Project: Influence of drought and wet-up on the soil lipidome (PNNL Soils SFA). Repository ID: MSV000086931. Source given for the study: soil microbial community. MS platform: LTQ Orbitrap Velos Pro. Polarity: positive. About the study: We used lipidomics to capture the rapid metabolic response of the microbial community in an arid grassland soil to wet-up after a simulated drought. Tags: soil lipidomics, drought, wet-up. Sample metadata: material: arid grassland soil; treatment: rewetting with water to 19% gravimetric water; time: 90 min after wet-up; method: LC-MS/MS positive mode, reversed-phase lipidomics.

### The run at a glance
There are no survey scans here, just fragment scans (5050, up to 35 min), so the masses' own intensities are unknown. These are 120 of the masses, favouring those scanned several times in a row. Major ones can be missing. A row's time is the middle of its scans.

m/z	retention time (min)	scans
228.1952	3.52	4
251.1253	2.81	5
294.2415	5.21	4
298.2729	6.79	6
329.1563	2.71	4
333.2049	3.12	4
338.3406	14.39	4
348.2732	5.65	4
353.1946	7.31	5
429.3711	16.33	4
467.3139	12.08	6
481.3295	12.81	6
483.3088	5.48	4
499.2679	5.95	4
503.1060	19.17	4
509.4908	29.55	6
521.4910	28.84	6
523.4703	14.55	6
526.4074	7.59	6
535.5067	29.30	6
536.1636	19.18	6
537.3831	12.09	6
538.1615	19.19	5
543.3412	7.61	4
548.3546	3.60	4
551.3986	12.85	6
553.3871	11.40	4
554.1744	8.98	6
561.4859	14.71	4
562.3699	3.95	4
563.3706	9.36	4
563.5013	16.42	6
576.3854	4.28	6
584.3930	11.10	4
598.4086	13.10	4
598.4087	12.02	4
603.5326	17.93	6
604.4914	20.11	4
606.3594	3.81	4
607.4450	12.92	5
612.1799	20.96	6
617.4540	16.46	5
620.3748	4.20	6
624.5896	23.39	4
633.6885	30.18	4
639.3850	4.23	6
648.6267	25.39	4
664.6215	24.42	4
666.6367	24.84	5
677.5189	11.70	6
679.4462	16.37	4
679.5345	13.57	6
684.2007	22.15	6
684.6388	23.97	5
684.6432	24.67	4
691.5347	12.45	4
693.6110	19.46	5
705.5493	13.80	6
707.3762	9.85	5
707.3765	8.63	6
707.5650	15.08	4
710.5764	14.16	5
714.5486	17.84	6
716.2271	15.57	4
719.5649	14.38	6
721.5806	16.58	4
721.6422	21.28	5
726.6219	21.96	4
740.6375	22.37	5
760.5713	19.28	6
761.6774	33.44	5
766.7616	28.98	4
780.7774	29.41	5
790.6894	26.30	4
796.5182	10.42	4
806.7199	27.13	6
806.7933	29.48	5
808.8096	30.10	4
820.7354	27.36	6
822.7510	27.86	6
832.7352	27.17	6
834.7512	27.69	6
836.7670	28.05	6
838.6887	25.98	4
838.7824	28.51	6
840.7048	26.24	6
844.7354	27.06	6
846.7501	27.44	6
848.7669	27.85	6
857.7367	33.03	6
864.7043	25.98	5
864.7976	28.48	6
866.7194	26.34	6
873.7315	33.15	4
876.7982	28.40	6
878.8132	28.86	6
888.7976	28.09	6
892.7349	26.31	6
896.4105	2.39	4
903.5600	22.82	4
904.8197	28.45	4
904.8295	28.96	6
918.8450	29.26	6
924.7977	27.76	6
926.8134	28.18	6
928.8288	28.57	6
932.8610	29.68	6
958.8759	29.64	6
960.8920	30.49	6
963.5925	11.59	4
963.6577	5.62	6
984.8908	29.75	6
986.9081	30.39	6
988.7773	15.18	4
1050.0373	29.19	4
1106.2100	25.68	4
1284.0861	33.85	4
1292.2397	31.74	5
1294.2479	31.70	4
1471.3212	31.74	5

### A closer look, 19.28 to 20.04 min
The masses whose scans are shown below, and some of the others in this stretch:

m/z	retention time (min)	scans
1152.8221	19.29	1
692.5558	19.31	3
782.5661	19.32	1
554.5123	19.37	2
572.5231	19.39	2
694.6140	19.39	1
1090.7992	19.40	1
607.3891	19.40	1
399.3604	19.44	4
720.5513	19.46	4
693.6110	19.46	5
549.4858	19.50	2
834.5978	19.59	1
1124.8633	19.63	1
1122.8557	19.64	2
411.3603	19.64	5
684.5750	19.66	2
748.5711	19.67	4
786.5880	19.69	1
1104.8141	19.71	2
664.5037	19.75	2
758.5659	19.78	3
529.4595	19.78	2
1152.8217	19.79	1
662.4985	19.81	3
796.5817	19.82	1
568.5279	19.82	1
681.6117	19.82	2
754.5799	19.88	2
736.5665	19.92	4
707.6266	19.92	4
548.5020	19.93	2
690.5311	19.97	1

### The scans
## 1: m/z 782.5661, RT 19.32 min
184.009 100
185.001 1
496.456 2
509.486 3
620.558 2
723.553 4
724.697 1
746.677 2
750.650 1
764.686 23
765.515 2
Composition C44H81NO8P+; not identified further.

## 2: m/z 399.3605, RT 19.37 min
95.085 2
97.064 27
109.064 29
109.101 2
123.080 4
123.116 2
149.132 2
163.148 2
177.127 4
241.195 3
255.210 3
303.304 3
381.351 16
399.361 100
[M+H]+ of C28H46O; best candidate, uncertain: campest-4-en-3-one, CC(C)C(C)CCC(C)C1CCC2C3CCC4=CC(=O)CCC4(C)C3CCC12C. Estimated probability 0.67.
Possible structures for C28H46O [M+H]+ (probability): campest-4-en-3-one, CC(C)C(C)CCC(C)C1CCC2C3CCC4=CC(=O)CCC4(C)C3CCC12C (67%) | CCC(C)CCCC(C)C1CCC2C3CCC4=CC(=O)CCC4(C)C3CCC12C (3%) | not listed (30%)
Peak formulas, by exact mass: m/z 95.085 C7H11+ | m/z 97.064 C6H9O+ | m/z 109.064 C7H9O+ | m/z 109.101 C8H13+ | m/z 123.080 C8H11O+ | m/z 123.116 C9H15+ | m/z 149.132 C11H17+ | m/z 163.148 C12H19+ | m/z 177.127 C12H17O+ | m/z 241.195 C18H25+ | m/z 255.210 C19H27+ | m/z 303.304 C22H39+ (loss of C6H8O) | m/z 381.351 C28H45+ (loss of H2O) | m/z 399.361 C28H47O+ precursor

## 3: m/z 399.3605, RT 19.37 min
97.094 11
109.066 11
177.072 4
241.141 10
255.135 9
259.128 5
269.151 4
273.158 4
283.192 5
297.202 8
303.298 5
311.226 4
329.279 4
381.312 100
Composition C28H47O+; not identified further. A better scan would help confirm this. Much of the strong signal is not assigned to this ion.

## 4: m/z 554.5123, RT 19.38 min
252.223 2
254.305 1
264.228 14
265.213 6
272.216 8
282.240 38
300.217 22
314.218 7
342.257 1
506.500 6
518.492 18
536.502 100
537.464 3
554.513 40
Probably Cer 34:1;O3, C34H67NO4, as [M+H]+. Estimated probability 0.71.
Peak formulas, by exact mass: m/z 300.217 C16H30NO4+ | m/z 518.492 C34H64NO2+ (loss of 2 H2O) | m/z 536.502 C34H66NO3+ (loss of H2O) | m/z 554.513 C34H68NO4+ precursor

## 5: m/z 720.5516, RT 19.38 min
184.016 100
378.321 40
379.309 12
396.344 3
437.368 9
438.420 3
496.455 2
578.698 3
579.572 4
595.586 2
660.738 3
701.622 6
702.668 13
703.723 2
Composition C39H79NO8P+; not identified further. A better scan would help confirm this.

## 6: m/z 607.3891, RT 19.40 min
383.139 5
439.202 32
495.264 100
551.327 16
Likely formula C38H55O4P ([M+H]+, ion C38H56O4P+). Estimated probability 0.88. Likely class: Organic phosphoric acids and derivatives.
Possible structures for C38H55O4P [M+H]+ (probability): CC(C)(C)c1ccc(OP(=O)(Oc2ccc(C(C)(C)C)cc2C(C)(C)C)Oc2ccc(C(C)(C)C)cc2C(C)(C)C)cc1 (in silico) (16%) | (2-tert-butylphenyl) bis(2,4-ditert-butylphenyl) phosphate, CC(C)(C)c1ccc(OP(=O)(Oc2ccccc2C(C)(C)C)Oc2ccc(C(C)(C)C)cc2C(C)(C)C)c(C(C)(C)C)c1 (4%) | not listed (80%)
Peak formulas, by exact mass: m/z 383.139 C22H24O4P+ | m/z 439.202 C26H32O4P+ | m/z 495.264 C30H40O4P+ | m/z 551.327 C34H48O4P+ (loss of C4H8)

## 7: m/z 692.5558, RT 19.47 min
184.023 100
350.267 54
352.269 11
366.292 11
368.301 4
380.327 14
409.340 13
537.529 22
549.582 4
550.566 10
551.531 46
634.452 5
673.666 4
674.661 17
Ion formula probably C38H79NO7P+.

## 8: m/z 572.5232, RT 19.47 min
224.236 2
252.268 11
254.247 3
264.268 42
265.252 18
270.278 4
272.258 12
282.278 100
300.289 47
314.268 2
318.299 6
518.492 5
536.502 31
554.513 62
A weak lead: Cer 34:0;O4, C34H69NO5, [M+H]+. Estimated probability 0.56.
Peak formulas, by exact mass: m/z 252.268 C17H34N+ | m/z 264.268 C18H34N+ | m/z 265.252 C18H33O+ | m/z 270.278 C17H36NO+ | m/z 272.258 C16H34NO2+ | m/z 282.278 C18H36NO+ | m/z 300.289 C18H38NO2+ | m/z 318.299 C18H40NO3+ | m/z 518.492 C34H64NO2+ (loss of 3 H2O) | m/z 536.502 C34H66NO3+ (loss of 2 H2O) | m/z 554.513 C34H68NO4+ (loss of H2O)

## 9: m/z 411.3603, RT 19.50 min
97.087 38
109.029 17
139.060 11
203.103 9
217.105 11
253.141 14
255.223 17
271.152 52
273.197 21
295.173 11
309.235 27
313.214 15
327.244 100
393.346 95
Ion formula probably C29H47O+. A better scan would help confirm this. Much of the strong signal is not assigned to this ion.

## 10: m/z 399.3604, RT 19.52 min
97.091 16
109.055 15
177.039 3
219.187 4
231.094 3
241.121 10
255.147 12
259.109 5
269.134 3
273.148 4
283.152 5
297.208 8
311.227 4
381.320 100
Composition C28H47O+; not identified further. A better scan would help confirm this. Much of the strong signal is not assigned to this ion.

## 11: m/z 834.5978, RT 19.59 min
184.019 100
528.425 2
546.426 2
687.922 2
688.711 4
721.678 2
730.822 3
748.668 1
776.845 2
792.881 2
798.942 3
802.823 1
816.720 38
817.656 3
Ion formula probably C48H85NO8P+. A better scan would help confirm this. Much of the strong signal is not assigned to this ion.

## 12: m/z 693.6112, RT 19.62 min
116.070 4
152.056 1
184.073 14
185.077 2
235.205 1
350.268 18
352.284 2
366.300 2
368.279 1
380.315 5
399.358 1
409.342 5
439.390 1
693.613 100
Tentative formulas, best first: C42H81N2O5+, score 0.77. Assuming C42H81N2O5+: fragment formulas: 439.390 C26H51N2O3+, 409.342 C24H45N2O3+, 380.315 C23H42NO3+, 368.279 C21H38NO4+, 366.300 C22H40NO3+, 352.284 C21H38NO3+, 350.268 C21H36NO3+, 235.205 C16H27O+, 116.070 C5H10NO2+. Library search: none.

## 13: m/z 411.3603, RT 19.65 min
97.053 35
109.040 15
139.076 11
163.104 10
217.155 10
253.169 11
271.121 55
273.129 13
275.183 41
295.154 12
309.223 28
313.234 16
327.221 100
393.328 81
Composition C29H47O+; not identified further. A better scan would help confirm this. Much of the strong signal is not assigned to this ion.

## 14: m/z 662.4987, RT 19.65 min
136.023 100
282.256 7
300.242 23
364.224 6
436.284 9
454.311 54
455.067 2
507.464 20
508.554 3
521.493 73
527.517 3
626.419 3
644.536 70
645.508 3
Reads as inorganic or metal-containing ion. A better scan would help confirm this. Estimated probability 0.78.

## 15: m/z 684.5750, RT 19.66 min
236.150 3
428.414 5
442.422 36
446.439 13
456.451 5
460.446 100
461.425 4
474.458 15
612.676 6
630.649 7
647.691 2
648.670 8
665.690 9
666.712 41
Composition C40H78NO7+; not identified further. A better scan would help confirm this.

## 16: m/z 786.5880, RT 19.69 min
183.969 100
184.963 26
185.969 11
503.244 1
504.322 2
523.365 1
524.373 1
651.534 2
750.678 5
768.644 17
Ion formula probably C44H83NO8P+. What was isolated is the M+2 isotope of that ion.

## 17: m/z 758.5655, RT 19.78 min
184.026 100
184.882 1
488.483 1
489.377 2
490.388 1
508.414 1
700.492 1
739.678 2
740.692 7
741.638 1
Composition C42H81NO8P+; not identified further. A better scan would help confirm this. Much of the strong signal is not assigned to this ion.

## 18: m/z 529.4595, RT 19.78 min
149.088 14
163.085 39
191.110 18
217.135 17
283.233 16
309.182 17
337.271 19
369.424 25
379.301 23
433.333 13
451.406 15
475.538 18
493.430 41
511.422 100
Composition C35H61O3+; not identified further. A better scan would help confirm this. Much of the strong signal is not assigned to this ion.

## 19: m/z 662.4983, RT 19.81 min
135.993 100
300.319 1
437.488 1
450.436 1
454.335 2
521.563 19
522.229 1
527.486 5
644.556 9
Reads as inorganic or metal-containing ion. A better scan would help confirm this. Estimated probability 0.78.

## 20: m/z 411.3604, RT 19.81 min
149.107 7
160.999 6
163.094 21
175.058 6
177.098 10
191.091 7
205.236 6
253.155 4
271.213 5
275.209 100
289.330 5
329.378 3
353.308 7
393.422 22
Composition C29H47O+; not identified further. A better scan would help confirm this. Much of the strong signal is not assigned to this ion.

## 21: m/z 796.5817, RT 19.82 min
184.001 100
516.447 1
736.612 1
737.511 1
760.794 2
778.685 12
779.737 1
Ion formula probably C45H83NO8P+. A better scan would help confirm this.

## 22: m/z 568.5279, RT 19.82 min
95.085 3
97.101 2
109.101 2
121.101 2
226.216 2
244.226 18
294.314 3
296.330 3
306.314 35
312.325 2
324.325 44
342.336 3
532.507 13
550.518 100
A weak lead: Cer 35:1;O3, C35H69NO4, [M+H]+. Estimated probability 0.56.
Peak formulas, by exact mass: m/z 244.226 C14H30NO2+ | m/z 306.314 C21H40N+ | m/z 324.325 C21H42NO+ | m/z 532.507 C35H66NO2+ (loss of 2 H2O) | m/z 550.518 C35H68NO3+ (loss of H2O)

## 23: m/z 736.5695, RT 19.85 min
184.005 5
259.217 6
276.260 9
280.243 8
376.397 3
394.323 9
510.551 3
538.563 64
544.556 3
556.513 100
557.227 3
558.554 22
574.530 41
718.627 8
Composition C43H78NO8+; not identified further. A better scan would help confirm this.

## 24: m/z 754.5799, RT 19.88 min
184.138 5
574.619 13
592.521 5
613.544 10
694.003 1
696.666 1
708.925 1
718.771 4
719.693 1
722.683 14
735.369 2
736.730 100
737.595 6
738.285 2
Ion formula probably C43H80NO9+. Another ion of the same compound would help confirm this. Much of the strong signal is not assigned to this ion.

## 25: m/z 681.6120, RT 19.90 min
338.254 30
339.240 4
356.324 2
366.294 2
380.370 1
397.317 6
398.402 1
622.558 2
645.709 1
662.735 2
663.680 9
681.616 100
Tentative formulas, best first: C41H81N2O5+, score 0.09. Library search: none.

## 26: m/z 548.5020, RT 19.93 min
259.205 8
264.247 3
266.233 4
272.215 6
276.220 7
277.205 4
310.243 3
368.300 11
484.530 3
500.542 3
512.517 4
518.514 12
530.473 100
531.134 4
Composition C35H66NO3+; not identified further. A better scan would help confirm this.

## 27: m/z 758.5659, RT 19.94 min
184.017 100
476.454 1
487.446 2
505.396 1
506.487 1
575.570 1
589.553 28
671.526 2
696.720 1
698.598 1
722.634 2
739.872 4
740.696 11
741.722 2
Composition C42H81NO8P+; not identified further. A better scan would help confirm this.

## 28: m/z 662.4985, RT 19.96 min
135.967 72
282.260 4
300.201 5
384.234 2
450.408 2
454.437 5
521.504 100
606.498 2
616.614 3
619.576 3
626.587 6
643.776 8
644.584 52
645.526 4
Reads as inorganic or metal-containing ion. Estimated probability 0.80.

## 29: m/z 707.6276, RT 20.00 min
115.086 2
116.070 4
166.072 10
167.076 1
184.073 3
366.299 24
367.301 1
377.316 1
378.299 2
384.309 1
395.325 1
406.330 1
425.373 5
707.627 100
Fragments with one fitting formula: 116.070 C5H10NO2+, 115.086 C5H11N2O+. Formula: undetermined. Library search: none.

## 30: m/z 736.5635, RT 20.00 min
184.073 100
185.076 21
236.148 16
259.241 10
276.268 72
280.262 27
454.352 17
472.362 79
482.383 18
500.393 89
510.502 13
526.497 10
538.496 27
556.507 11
Tentative formulas, best first: C43H79NO6P+, score 0.17. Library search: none.

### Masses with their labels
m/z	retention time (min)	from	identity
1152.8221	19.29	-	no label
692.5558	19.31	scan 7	tentatively C38H79NO7P+
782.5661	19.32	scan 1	probably C44H81NO8P+
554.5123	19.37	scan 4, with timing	likely Cer 34:1;O3, C34H67NO4 [M+H]+, though it may just be [M+H-H2O]+ of the molecule that gives 572.5231 (tentatively Cer 34:0;O4)
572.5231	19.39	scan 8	tentatively Cer 34:0;O4, C34H69NO5 [M+H]+
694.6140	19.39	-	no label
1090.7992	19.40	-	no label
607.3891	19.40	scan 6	probably C38H55O4P [M+H]+
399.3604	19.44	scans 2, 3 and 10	tentatively campest-4-en-3-one, C28H46O [M+H]+
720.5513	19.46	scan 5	probably C39H79NO8P+
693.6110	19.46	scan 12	no label
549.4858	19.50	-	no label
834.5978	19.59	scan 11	tentatively C48H85NO8P+ (the spectrum may be mixed)
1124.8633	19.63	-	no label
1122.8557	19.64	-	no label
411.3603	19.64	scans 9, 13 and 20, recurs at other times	tentatively C29H47O+ (the spectrum may be mixed) (perhaps background, or a peak's tail)
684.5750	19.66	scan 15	probably C40H78NO7+
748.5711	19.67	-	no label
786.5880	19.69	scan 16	perhaps an isotope peak of C44H83NO8P+
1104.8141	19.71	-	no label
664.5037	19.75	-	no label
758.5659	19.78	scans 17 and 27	probably C42H81NO8P+ (the spectrum may be mixed)
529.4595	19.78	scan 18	probably C35H61O3+ (the spectrum may be mixed)
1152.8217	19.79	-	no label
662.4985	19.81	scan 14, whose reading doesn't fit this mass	no label
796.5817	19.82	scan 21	tentatively C45H83NO8P+
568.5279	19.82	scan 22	tentatively Cer 35:1;O3, C35H69NO4 [M+H]+
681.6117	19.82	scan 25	no label
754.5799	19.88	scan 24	tentatively C43H80NO9+ (the spectrum may be mixed)
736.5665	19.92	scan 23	probably C43H78NO8+
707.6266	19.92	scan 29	no label
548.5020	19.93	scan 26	probably C35H66NO3+
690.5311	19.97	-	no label